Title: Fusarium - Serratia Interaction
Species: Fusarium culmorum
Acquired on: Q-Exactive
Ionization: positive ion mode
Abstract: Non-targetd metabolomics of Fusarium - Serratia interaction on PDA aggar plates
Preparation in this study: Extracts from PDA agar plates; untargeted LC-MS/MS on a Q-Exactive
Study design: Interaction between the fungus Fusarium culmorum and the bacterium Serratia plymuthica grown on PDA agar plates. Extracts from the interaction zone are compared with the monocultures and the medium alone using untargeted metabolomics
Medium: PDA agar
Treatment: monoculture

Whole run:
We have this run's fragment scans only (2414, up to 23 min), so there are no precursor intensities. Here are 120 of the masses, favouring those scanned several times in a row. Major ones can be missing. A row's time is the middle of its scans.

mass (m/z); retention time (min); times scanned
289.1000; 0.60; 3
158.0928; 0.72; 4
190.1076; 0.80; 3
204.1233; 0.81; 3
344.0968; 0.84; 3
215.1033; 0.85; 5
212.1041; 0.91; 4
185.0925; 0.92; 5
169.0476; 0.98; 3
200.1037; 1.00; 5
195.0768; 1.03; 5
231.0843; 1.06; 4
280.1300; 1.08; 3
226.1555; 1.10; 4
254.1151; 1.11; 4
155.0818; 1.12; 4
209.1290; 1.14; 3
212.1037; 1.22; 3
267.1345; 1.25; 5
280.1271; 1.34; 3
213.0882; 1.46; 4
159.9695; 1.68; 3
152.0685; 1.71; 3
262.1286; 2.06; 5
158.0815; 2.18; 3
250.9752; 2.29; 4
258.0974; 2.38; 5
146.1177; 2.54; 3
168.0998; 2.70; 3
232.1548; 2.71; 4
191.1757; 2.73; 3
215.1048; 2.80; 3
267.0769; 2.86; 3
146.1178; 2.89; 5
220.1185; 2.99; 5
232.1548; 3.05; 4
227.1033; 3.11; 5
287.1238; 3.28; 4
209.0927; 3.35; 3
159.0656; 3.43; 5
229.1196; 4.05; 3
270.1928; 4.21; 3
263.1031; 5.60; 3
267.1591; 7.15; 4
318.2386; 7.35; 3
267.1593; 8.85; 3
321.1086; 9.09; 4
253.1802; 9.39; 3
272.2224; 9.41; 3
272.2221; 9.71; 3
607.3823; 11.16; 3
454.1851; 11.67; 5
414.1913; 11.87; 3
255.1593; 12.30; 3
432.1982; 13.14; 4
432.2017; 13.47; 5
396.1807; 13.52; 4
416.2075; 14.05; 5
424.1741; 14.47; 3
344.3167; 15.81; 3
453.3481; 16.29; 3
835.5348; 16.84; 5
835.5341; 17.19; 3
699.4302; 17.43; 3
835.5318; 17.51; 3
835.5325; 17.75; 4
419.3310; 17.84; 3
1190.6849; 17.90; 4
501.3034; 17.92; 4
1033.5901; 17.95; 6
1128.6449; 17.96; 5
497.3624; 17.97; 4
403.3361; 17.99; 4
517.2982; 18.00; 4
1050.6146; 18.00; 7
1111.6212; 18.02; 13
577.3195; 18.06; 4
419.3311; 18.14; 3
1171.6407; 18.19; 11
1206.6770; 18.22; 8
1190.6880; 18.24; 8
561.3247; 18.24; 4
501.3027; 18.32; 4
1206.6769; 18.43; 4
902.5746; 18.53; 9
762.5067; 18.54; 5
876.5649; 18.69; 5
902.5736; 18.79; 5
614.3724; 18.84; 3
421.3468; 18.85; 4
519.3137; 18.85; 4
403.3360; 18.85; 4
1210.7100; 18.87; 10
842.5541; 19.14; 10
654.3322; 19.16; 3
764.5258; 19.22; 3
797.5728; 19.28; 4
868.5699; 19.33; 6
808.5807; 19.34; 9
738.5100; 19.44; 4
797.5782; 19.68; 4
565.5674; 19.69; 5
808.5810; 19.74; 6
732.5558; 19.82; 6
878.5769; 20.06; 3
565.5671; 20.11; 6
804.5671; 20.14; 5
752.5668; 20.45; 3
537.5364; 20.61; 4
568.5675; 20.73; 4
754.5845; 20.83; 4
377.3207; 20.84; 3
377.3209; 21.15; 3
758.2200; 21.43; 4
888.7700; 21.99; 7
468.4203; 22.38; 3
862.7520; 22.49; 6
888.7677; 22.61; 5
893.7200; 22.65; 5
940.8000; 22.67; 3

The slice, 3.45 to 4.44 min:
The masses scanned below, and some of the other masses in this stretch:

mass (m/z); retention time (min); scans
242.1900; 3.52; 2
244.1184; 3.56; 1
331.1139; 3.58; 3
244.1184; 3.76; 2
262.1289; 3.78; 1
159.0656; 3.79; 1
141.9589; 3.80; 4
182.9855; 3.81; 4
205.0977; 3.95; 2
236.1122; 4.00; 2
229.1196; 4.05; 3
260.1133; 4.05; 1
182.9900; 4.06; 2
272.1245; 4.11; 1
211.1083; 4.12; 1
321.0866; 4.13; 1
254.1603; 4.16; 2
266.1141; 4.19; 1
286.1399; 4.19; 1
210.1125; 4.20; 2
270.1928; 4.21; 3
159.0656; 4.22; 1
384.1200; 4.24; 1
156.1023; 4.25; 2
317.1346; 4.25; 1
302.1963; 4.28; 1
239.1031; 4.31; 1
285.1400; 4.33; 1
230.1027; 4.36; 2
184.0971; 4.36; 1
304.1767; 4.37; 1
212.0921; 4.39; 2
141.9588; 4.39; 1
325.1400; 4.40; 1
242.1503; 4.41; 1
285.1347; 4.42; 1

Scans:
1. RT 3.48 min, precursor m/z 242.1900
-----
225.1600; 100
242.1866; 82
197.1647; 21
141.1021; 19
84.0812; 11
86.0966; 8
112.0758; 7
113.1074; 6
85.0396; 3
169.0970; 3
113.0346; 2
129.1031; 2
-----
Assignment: Fragments with one fitting formula: 86.0966 C5H12N+, 84.0812 C5H10N+.

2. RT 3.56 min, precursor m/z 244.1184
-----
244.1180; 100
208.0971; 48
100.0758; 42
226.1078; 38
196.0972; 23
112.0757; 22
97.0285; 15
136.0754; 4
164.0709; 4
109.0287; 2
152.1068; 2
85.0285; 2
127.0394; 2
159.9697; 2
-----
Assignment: Ion formula C11H18NO5+; adduct and structure open. Likely class: Organooxygen compounds.
Chance of each structure for C11H19NO6 [M+H-H2O]+: 0.09 O=C1CCCCN1CC1(O)OC(CO)C(O)C1O (in silico); 0.04 O=C1CCCCN1CC1(O)OCC(O)C(O)C1O (in silico); 0.87 not listed
Peaks: m/z 85.0285 C4H5O2+; m/z 97.0285 C5H5O2+; m/z 100.0758 C5H10NO+; m/z 109.0287 C6H5O2+; m/z 112.0757 C6H10NO+; m/z 136.0754 C8H10NO+; m/z 152.1068 C9H14NO+ (loss of C2H4O4); m/z 164.0709 C9H10NO2+; m/z 196.0972 C10H14NO3+ (loss of CH4O2); m/z 208.0971 C11H14NO3+ (loss of 2 H2O); m/z 226.1078 C11H16NO4+ (loss of H2O); m/z 244.1180 precursor

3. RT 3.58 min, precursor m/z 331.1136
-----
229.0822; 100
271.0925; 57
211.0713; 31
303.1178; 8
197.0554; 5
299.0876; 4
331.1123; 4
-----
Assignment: Likely formula C13H18N2O8 ([M+H]+, ion C13H19N2O8+).
Peaks: m/z 197.0554 C8H9N2O4+; m/z 211.0713 C9H11N2O4+; m/z 229.0822 C9H13N2O5+; m/z 271.0925 C11H15N2O6+ (loss of C2H4O2); m/z 299.0876 C12H15N2O7+ (loss of CH4O); m/z 303.1178 C12H19N2O7+ (loss of CO); m/z 331.1123 precursor

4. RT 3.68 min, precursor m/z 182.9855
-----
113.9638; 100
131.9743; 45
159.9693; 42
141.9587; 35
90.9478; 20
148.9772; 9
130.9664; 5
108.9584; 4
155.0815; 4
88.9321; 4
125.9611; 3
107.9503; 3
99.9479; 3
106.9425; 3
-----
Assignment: Reads as iron adduct ion (FeC5H7N2O2+).

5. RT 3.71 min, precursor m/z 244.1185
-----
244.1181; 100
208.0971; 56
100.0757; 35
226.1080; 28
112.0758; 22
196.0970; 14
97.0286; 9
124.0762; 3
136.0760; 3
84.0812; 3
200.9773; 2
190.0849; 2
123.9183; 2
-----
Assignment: Ion formula C11H18NO5+; adduct and structure open. Likely class: Organooxygen compounds.
Chance of each structure for C11H19NO6 [M+H-H2O]+: 0.09 O=C1CCCCN1CC1(O)OC(CO)C(O)C1O (in silico); 0.04 O=C1CCCCN1CC1(O)OCC(O)C(O)C1O (in silico); 0.87 not listed
Peaks: m/z 84.0812 C5H10N+; m/z 97.0286 C5H5O2+; m/z 100.0757 C5H10NO+; m/z 112.0758 C6H10NO+; m/z 124.0762 C7H10NO+; m/z 136.0760 C8H10NO+; m/z 196.0970 C10H14NO3+ (loss of CH4O2); m/z 208.0971 C11H14NO3+ (loss of 2 H2O); m/z 226.1080 C11H16NO4+ (loss of H2O); m/z 244.1181 precursor

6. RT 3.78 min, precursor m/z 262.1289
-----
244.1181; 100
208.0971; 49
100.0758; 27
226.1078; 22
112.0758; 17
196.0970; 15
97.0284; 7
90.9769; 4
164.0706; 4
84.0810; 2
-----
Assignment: Likely formula C11H19NO6 ([M+H]+, ion C11H20NO6+).
Chance of each structure for C11H19NO6 [M+H]+: 0.12 O=C1CCCCN1CC1(O)OC(CO)C(O)C1O (in silico); 0.07 CC1CCC(=O)N1CC1(O)OCC(O)C(O)C1O; 0.05 O=C1CCCCN1CC1(O)OCC(O)C(O)C1O (in silico); 0.05 O=C1CCCCN1C1OC(CO)C(O)C(O)C1O; 0.71 not listed
Peaks: m/z 97.0284 C5H5O2+; m/z 100.0758 C5H10NO+; m/z 112.0758 C6H10NO+; m/z 196.0970 C10H14NO3+; m/z 208.0971 C11H14NO3+ (loss of 3 H2O); m/z 226.1078 C11H16NO4+ (loss of 2 H2O); m/z 244.1181 C11H18NO5+ (loss of H2O)

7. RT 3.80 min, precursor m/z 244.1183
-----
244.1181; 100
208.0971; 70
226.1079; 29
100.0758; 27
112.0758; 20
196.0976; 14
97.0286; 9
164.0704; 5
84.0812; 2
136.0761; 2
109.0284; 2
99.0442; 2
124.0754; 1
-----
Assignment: Ion formula C11H18NO5+; adduct and structure open. Likely class: Organooxygen compounds.
Peaks: m/z 97.0286 C5H5O2+; m/z 100.0758 C5H10NO+; m/z 112.0758 C6H10NO+; m/z 164.0704 C9H10NO2+; m/z 196.0976 C10H14NO3+ (loss of CH4O2); m/z 208.0971 C11H14NO3+ (loss of 2 H2O); m/z 226.1079 C11H16NO4+ (loss of H2O); m/z 244.1181 precursor

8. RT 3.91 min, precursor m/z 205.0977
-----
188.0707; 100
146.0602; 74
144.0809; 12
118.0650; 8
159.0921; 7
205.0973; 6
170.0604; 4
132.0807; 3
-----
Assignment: [M+H]+, C11H12N2O2, C(=O)(O)C(N)Cc1c[nH]c2ccccc12, Tryptophan [level 2] The isomer O=C(O)CNCc1c[nH]c2ccccc12 fits about as well. Belongs to Organoheterocyclic compounds / Indoles and derivatives.
Peaks: m/z 118.0650 C8H8N+ (loss of C3H5NO2); m/z 132.0807 C9H10N+ (loss of C2H3NO2); m/z 144.0809 C10H10N+ (loss of CH3NO2); m/z 146.0602 C9H8NO+ (loss of C2H5NO); m/z 159.0921 C10H11N2+ (loss of CH2O2); m/z 170.0604 C11H8NO+ (loss of H2O + NH3); m/z 188.0707 C11H10NO2+ (loss of NH3); m/z 205.0973 precursor

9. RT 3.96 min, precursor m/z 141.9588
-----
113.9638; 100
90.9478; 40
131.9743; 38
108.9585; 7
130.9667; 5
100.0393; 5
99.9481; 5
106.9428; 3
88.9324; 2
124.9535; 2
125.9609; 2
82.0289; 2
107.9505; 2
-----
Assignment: Reads as inorganic or metal-containing ion.

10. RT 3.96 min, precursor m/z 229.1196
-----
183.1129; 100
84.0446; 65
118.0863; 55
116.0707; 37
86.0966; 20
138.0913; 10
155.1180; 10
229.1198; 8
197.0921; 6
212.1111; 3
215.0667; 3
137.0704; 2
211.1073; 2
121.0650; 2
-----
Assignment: Formula C10H16N2O4, ion [M+H]+. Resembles Pyroglutamylvaline (CC(C)C(NC(=O)C1CCC(=O)N1)C(=O)O) but not peak for peak; possibly an isomer.
Peaks: m/z 84.0446 C4H6NO+; m/z 86.0966 C5H12N+; m/z 116.0707 C5H10NO2+; m/z 118.0863 C5H12NO2+; m/z 138.0913 C8H12NO+ (loss of C2H5NO3); m/z 155.1180 C8H15N2O+ (loss of C2H2O3); m/z 183.1129 C9H15N2O2+ (loss of CH2O2); m/z 211.1073 C10H15N2O3+ (loss of H2O); m/z 229.1198 precursor

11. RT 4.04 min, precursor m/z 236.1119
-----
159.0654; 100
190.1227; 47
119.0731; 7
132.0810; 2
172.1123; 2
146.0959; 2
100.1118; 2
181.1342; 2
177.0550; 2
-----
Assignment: Likely triacetin, CC(=O)OCC(COC(C)=O)OC(C)=O (C9H14O6, [M+NH4]+). A better scan would help confirm this.
Chance of each structure for C9H14O6 [M+NH4]+: 0.77 triacetin, CC(=O)OCC(COC(C)=O)OC(C)=O; 0.03 1,1-diacetyloxypropan-2-yl acetate, CC(=O)OC(C)C(OC(C)=O)OC(C)=O; 0.20 not listed
Peaks: m/z 159.0654 C7H11O4+ (loss of C2H7NO2)

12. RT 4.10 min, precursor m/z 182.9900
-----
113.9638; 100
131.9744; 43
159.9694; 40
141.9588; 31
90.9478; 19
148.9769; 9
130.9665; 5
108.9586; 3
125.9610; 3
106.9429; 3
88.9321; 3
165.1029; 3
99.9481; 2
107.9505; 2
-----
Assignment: Reads as inorganic or metal-containing ion.

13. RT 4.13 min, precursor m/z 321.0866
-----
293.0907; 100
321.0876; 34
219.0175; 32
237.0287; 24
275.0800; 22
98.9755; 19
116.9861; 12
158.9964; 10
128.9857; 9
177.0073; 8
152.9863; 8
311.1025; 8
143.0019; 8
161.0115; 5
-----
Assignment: Reads as metal adduct ion.

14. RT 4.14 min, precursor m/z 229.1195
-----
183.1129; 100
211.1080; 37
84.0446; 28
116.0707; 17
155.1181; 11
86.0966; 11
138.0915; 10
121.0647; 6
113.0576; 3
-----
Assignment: Likely formula C10H16N2O4 ([M+H]+, ion C10H17N2O4+). Likely class: Carboxylic acids and derivatives.
Chance of each structure for C10H16N2O4 [M+H]+: 0.07 3-(3,6-dioxo-5-propan-2-ylpiperazin-2-yl)propanoic acid, CC(C)C1NC(=O)C(CCC(=O)O)NC1=O; 0.05 Pyroglutamylvaline, CC(C)C(NC(=O)C1CCC(=O)N1)C(=O)O; 0.88 not listed
Peaks: m/z 84.0446 C4H6NO+; m/z 86.0966 C5H12N+; m/z 116.0707 C5H10NO2+; m/z 121.0647 C8H9O+; m/z 138.0915 C8H12NO+ (loss of C2H5NO3); m/z 155.1181 C8H15N2O+ (loss of C2H2O3); m/z 183.1129 C9H15N2O2+ (loss of CH2O2); m/z 211.1080 C10H15N2O3+ (loss of H2O)

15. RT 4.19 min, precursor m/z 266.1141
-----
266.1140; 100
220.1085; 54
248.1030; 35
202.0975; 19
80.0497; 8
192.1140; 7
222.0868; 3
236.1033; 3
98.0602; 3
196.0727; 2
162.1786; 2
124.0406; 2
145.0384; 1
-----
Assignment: Likely formula C12H15N3O4 ([M+H]+, ion C12H16N3O4+). Likely class: Carboxylic acids and derivatives.
Peaks: m/z 80.0497 C5H6N+; m/z 98.0602 C5H8NO+; m/z 192.1140 C10H14N3O+ (loss of C2H2O3); m/z 196.0727 C8H10N3O3+ (loss of C4H6O); m/z 202.0975 C11H12N3O+ (loss of CH2O2 + H2O); m/z 220.1085 C11H14N3O2+ (loss of CH2O2); m/z 222.0868 C10H12N3O3+ (loss of C2H4O); m/z 236.1033 C11H14N3O3+ (loss of CH2O); m/z 248.1030 C12H14N3O3+ (loss of H2O); m/z 266.1140 precursor

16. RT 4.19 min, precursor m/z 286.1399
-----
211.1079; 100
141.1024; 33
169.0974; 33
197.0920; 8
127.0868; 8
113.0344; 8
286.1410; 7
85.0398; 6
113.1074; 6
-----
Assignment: Likely formula C12H19N3O5 ([M+H]+, ion C12H20N3O5+). Likely class: Carboxylic acids and derivatives.
Chance of each structure for C12H19N3O5 [M+H]+: 0.20 CC(C)CC1NC(=O)C(CC(=O)NCC(=O)O)NC1=O (in silico); 0.80 not listed
Peaks: m/z 85.0398 C3H5N2O+; m/z 113.0344 C4H5N2O2+; m/z 113.1074 C6H13N2+; m/z 127.0868 C6H11N2O+; m/z 141.1024 C7H13N2O+; m/z 169.0974 C8H13N2O2+; m/z 197.0920 C9H13N2O3+ (loss of C3H7NO2); m/z 211.1079 C10H15N2O3+ (loss of C2H5NO2); m/z 286.1410 precursor

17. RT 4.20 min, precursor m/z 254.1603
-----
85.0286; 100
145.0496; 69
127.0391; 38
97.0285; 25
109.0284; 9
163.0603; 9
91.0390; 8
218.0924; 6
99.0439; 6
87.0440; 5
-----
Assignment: Likely formula C10H20O6 ([M+NH4]+, ion C10H24NO6+).
Chance of each structure for C10H20O6 [M+NH4]+: 0.15 Butyl-a-glucopyranoside, CCCCOC1OC(CO)C(O)C(O)C1O; 0.09 2-butan-2-yloxy-6-(hydroxymethyl)oxane-3,4,5-triol, CCC(C)OC1OC(CO)C(O)C(O)C1O; 0.07 2-(hydroxymethyl)-6-(2-methylpropoxy)oxane-3,4,5-triol, CC(C)COC1OC(CO)C(O)C(O)C1O; 0.03 n-butyl-beta-d-fructopyranoside, CCCCOC1(CO)OCC(O)C(O)C1O; 0.66 not listed
Peaks: m/z 85.0286 C4H5O2+; m/z 87.0440 C4H7O2+; m/z 91.0390 C3H7O3+; m/z 97.0285 C5H5O2+; m/z 99.0439 C5H7O2+; m/z 109.0284 C6H5O2+; m/z 127.0391 C6H7O3+

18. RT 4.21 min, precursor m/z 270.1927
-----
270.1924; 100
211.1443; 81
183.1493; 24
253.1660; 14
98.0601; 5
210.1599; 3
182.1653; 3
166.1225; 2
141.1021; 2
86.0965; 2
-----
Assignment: Tentatively cyclo(L-Leu-Arg), CC(C)CC1NC(=O)C(CCCNC(=N)N)NC1=O or a related isomer (C12H23N5O2, [M+H]+).
Chance of each structure for C12H23N5O2 [M+H]+: 0.36 cyclo(L-Leu-Arg), CC(C)CC1NC(=O)C(CCCNC(=N)N)NC1=O; 0.08 CCC(C)C1NC(=O)C(CCCNC(=N)N)NC1=O (in silico); 0.56 not listed
Peaks: m/z 98.0601 C5H8NO+; m/z 183.1493 C10H19N2O+ (loss of C2H5N3O); m/z 211.1443 C11H19N2O2+ (loss of CH5N3); m/z 253.1660 C12H21N4O2+ (loss of NH3); m/z 270.1924 precursor

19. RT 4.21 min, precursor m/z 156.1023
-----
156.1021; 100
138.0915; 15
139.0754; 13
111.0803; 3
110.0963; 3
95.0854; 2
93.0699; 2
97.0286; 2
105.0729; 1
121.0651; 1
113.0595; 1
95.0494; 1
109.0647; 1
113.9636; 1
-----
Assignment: Likely formula C8H13NO2 ([M+H]+, ion C8H14NO2+).
Peaks: m/z 93.0699 C7H9+ (loss of CH5NO2); m/z 95.0494 C6H7O+ (loss of C2H7NO); m/z 95.0854 C7H11+ (loss of CH3NO2); m/z 97.0286 C5H5O2+ (loss of C3H9N); m/z 109.0647 C7H9O+ (loss of CH5NO); m/z 110.0963 C7H12N+ (loss of CH2O2); m/z 111.0803 C7H11O+ (loss of CH3NO); m/z 113.0595 C6H9O2+ (loss of C2H5N); m/z 121.0651 C8H9O+ (loss of H2O + NH3); m/z 138.0915 C8H12NO+ (loss of H2O); m/z 139.0754 C8H11O2+ (loss of NH3); m/z 156.1021 precursor

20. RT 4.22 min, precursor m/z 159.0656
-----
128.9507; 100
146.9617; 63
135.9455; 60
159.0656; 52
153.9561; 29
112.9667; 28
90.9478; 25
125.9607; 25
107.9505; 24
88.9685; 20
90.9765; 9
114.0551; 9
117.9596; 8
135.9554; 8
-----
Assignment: Reads as inorganic or metal-containing ion.

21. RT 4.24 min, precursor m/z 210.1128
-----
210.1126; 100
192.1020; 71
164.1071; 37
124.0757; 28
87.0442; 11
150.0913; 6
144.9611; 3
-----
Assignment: Likely formula C11H15NO3 ([M+H]+, ion C11H16NO3+).
Peaks: m/z 87.0442 C4H7O2+; m/z 124.0757 C7H10NO+ (loss of C4H6O2); m/z 150.0913 C9H12NO+ (loss of C2H4O2); m/z 164.1071 C10H14NO+ (loss of CH2O2); m/z 192.1020 C11H14NO2+ (loss of H2O); m/z 210.1126 precursor

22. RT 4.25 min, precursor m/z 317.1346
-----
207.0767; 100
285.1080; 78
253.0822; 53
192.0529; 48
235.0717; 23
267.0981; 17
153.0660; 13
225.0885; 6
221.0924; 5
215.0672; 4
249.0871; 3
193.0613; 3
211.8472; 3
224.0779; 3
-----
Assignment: Likely formula C13H20N2O7 ([M+H]+, ion C13H21N2O7+).
Chance of each structure for C13H20N2O7 [M+H]+: 0.06 COC1OC(CO)C(O)C(OC)C1n1cc(C)c(=O)[nH]c1=O; 0.04 COC(OC)C1OC(CO)C(n2cc(C)c(=O)[nH]c2=O)C1O; 0.90 not listed
Peaks: m/z 153.0660 C7H9N2O2+; m/z 207.0767 C10H11N2O3+; m/z 221.0924 C11H13N2O3+; m/z 235.0717 C11H11N2O4+; m/z 253.0822 C11H13N2O5+; m/z 267.0981 C12H15N2O5+; m/z 285.1080 C12H17N2O6+ (loss of CH4O)

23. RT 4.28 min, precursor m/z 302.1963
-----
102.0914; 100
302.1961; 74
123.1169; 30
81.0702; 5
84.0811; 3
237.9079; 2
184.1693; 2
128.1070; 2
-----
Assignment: [M+H]+ of C15H27NO5; best candidate, uncertain: CC1(C)CC(OC(=O)CCC(=O)O)CC(C)(C)N1CCO.
Chance of each structure for C15H27NO5 [M+H]+: 0.65 CC1(C)CC(OC(=O)CCC(=O)O)CC(C)(C)N1CCO; 0.05 CC1(C)CC(O)CC(C)(C)N1CCOC(=O)CCC(=O)O; 0.04 CCON1C(C)(C)CC(OC(=O)CCC(=O)O)CC1(C)C; 0.03 CC(O)N1C(C)(C)CC(OC(=O)CCC(=O)O)CC1(C)C; 0.23 not listed
Peaks: m/z 81.0702 C6H9+; m/z 102.0914 C5H12NO+; m/z 123.1169 C9H15+; m/z 302.1961 precursor

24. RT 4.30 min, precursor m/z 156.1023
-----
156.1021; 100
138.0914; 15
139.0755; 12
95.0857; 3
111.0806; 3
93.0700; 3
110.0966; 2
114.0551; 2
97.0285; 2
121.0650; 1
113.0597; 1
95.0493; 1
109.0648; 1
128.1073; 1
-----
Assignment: Likely formula C8H13NO2 ([M+H]+, ion C8H14NO2+).
Peaks: m/z 93.0700 C7H9+ (loss of CH5NO2); m/z 95.0493 C6H7O+ (loss of C2H7NO); m/z 95.0857 C7H11+ (loss of CH3NO2); m/z 97.0285 C5H5O2+ (loss of C3H9N); m/z 109.0648 C7H9O+ (loss of CH5NO); m/z 110.0966 C7H12N+ (loss of CH2O2); m/z 111.0806 C7H11O+ (loss of CH3NO); m/z 113.0597 C6H9O2+ (loss of C2H5N); m/z 114.0551 C5H8NO2+ (loss of C3H6); m/z 121.0650 C8H9O+ (loss of H2O + NH3); m/z 128.1073 C7H14NO+ (loss of CO); m/z 138.0914 C8H12NO+ (loss of H2O); m/z 139.0755 C8H11O2+ (loss of NH3); m/z 156.1021 precursor

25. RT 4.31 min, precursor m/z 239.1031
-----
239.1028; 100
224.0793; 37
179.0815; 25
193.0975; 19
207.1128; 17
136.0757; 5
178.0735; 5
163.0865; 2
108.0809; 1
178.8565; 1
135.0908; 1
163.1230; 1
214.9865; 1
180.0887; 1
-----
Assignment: Likely formula C11H14N2O4 ([M+H]+, ion C11H15N2O4+).
Peaks: m/z 136.0757 C8H10NO+; m/z 163.0865 C9H11N2O+ (loss of C2H4O3); m/z 178.0735 C9H10N2O2+•; m/z 179.0815 C9H11N2O2+ (loss of C2H4O2); m/z 193.0975 C10H13N2O2+ (loss of CH2O2); m/z 224.0793 C10H12N2O4+•; m/z 239.1028 precursor

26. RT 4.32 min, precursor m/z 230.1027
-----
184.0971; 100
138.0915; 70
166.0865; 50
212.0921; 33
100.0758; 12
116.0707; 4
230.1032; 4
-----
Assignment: Likely formula C10H15NO5 ([M+H]+, ion C10H16NO5+).
Chance of each structure for C10H15NO5 [M+H]+: 0.44 2-(2-oxopiperidin-1-yl)pentanedioic acid, O=C(O)CCC(C(=O)O)N1CCCCC1=O; 0.08 CC(C)C(C(=O)O)N1C(=O)CCC1C(=O)O (in silico); 0.48 not listed
Peaks: m/z 100.0758 C5H10NO+; m/z 116.0707 C5H10NO2+; m/z 138.0915 C8H12NO+ (loss of C2H4O4); m/z 166.0865 C9H12NO2+ (loss of CH2O2 + H2O); m/z 184.0971 C9H14NO3+ (loss of CH2O2); m/z 212.0921 C10H14NO4+ (loss of H2O); m/z 230.1032 precursor

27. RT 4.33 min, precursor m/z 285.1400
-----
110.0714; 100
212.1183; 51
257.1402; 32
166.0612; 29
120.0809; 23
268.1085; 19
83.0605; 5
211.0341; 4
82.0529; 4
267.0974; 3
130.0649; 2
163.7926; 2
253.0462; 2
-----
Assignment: Fragments with one fitting formula: 120.0809 C8H10N+, 110.0714 C5H8N3+. Possible markers: 120.0809 (phenylalanine immonium), 110.0714 (histidine immonium).

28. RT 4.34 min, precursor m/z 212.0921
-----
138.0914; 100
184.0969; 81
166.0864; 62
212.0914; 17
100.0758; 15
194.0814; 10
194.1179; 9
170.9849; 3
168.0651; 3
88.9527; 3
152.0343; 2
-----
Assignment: Appears at about the same time as scan 26, and together they fit one molecule, C10H15NO5, as [M+H]+ there and [M+H-H2O]+ here. That would make the ion C10H14NO4+.
Peaks: m/z 100.0758 C5H10NO+; m/z 138.0914 C8H12NO+ (loss of C2H2O3); m/z 166.0864 C9H12NO2+ (loss of CH2O2); m/z 184.0969 C9H14NO3+ (loss of CO); m/z 194.0814 C10H12NO3+ (loss of H2O); m/z 212.0914 precursor

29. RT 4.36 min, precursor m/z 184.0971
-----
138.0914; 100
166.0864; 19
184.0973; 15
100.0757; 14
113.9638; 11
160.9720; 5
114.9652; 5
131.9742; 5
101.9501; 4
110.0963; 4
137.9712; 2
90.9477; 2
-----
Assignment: Likely formula C9H13NO3 ([M+H]+, ion C9H14NO3+).
Peaks: m/z 100.0757 C5H10NO+ (loss of C4H4O2); m/z 138.0914 C8H12NO+ (loss of CH2O2); m/z 166.0864 C9H12NO2+ (loss of H2O); m/z 184.0973 precursor

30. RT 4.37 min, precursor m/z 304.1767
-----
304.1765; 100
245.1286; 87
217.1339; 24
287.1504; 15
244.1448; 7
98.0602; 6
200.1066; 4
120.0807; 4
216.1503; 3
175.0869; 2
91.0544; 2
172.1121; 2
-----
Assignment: [M+H]+ of C15H21N5O2; probably N=C(N)NCCCC1NC(=O)C(Cc2ccccc2)NC1=O or a near isomer. Likely class: Carboxylic acids and derivatives.
Peaks: m/z 98.0602 C5H8NO+; m/z 120.0807 C8H10N+; m/z 200.1066 C13H14NO+; m/z 217.1339 C13H17N2O+ (loss of C2H5N3O); m/z 244.1448 C14H18N3O+ (loss of CH4N2O); m/z 245.1286 C14H17N2O2+ (loss of CH5N3); m/z 287.1504 C15H19N4O2+ (loss of NH3); m/z 304.1765 precursor

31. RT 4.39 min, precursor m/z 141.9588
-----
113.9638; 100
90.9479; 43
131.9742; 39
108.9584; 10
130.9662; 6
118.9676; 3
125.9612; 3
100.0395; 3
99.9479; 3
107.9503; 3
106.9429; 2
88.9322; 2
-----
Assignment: Reads as inorganic or metal-containing ion.

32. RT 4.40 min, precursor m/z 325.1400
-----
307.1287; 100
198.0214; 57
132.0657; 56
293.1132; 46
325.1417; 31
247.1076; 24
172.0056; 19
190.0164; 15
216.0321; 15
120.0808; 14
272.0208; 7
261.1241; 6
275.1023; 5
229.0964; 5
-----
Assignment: Likely formula C15H20N2O6 ([M+H]+, ion C15H21N2O6+). Likely class: Carboxylic acids and derivatives. A better scan would help confirm this.
Chance of each structure for C15H20N2O6 [M+H]+: 0.15 COC(=O)CC(O)C(N)C(=O)NC(Cc1ccccc1)C(=O)O (in silico); 0.85 not listed
Peaks: m/z 120.0808 C8H10N+; m/z 132.0657 C5H10NO3+; m/z 229.0964 C13H13N2O2+; m/z 247.1076 C13H15N2O3+ (loss of C2H6O3); m/z 261.1241 C14H17N2O3+ (loss of CH2O2 + H2O); m/z 275.1023 C14H15N2O4+; m/z 293.1132 C14H17N2O5+ (loss of CH4O); m/z 307.1287 C15H19N2O5+ (loss of H2O); m/z 325.1417 precursor

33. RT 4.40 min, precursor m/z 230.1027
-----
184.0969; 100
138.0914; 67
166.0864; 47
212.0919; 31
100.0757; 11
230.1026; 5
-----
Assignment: Likely formula C10H15NO5 ([M+H]+, ion C10H16NO5+). Likely class: Carboxylic acids and derivatives.
Chance of each structure for C10H15NO5 [M+H]+: 0.44 2-(2-oxopiperidin-1-yl)pentanedioic acid, O=C(O)CCC(C(=O)O)N1CCCCC1=O; 0.08 CC(C)C(C(=O)O)N1C(=O)CCC1C(=O)O (in silico); 0.48 not listed
Peaks: m/z 100.0757 C5H10NO+; m/z 138.0914 C8H12NO+ (loss of C2H4O4); m/z 166.0864 C9H12NO2+ (loss of CH2O2 + H2O); m/z 184.0969 C9H14NO3+ (loss of CH2O2); m/z 212.0919 C10H14NO4+ (loss of H2O); m/z 230.1026 precursor

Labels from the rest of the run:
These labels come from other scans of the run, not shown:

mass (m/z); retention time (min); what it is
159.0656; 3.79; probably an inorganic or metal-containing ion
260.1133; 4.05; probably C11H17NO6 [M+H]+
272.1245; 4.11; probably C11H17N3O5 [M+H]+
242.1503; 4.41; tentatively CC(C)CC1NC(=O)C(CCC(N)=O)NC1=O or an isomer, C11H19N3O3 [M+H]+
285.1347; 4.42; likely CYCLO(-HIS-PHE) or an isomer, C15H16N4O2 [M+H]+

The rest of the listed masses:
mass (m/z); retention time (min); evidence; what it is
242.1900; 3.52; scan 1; no label
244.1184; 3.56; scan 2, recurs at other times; C11H18NO5+ (perhaps background, or a peak's tail)
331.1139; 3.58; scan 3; probably C13H18N2O8 [M+H]+
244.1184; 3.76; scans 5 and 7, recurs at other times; C11H18NO5+ (perhaps background, or a peak's tail)
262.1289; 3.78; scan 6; probably C11H19NO6 [M+H]+
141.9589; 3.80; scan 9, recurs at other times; probably an inorganic or metal-containing ion (perhaps background, or a peak's tail)
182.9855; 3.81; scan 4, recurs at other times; probably an iron adduct ion (perhaps background, or a peak's tail)
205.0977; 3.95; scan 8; putatively Tryptophan or an isomer, C11H12N2O2 [M+H]+
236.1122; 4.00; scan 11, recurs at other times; likely triacetin, C9H14O6 [M+NH4]+ (perhaps background, or a peak's tail)
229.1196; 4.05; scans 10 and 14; tentatively Pyroglutamylvaline or an isomer, C10H16N2O4 [M+H]+
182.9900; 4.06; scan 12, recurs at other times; probably an inorganic or metal-containing ion (perhaps background, or a peak's tail)
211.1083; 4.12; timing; probably [M+H-H2O]+ of the molecule that gives 229.1196 (tentatively Pyroglutamylvaline or an isomer)
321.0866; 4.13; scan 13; probably a metal adduct ion
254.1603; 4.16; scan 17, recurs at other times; probably C10H20O6 [M+NH4]+ (perhaps background, or a peak's tail)
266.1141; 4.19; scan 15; probably C12H15N3O4 [M+H]+
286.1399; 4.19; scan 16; probably C12H19N3O5 [M+H]+
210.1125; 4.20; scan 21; probably C11H15NO3 [M+H]+
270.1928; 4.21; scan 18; tentatively cyclo(L-Leu-Arg) or an isomer, C12H23N5O2 [M+H]+
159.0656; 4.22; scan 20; probably an inorganic or metal-containing ion
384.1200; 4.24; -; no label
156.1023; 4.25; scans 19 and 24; probably C8H13NO2 [M+H]+
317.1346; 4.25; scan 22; probably C13H20N2O7 [M+H]+
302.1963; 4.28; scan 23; tentatively CC1(C)CC(OC(=O)CCC(=O)O)CC(C)(C)N1CCO, C15H27NO5 [M+H]+, usually a lab contaminant
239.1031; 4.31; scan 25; probably C11H14N2O4 [M+H]+
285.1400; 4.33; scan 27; no label
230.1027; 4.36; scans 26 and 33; probably C10H15NO5 [M+H]+
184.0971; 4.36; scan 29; probably C9H13NO3 [M+H]+
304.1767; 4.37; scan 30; likely N=C(N)NCCCC1NC(=O)C(Cc2ccccc2)NC1=O or an isomer, C15H21N5O2 [M+H]+
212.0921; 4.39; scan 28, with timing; probably [M+H-H2O]+ of the molecule that gives 230.1027 (C10H15NO5)
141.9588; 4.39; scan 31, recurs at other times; probably an inorganic or metal-containing ion (perhaps background, or a peak's tail)
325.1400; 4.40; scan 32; probably C15H20N2O6 [M+H]+

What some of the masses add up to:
- At 4.05 min, 2 masses probably come from one molecule, tentatively Pyroglutamylvaline or an isomer (C10H16N2O4): 229.1196 [M+H]+ and 211.1083 [M+H-H2O]+.
- At 4.36 min, 2 masses probably come from one molecule, C10H15NO5: 230.1027 [M+H]+ and 212.0921 [M+H-H2O]+.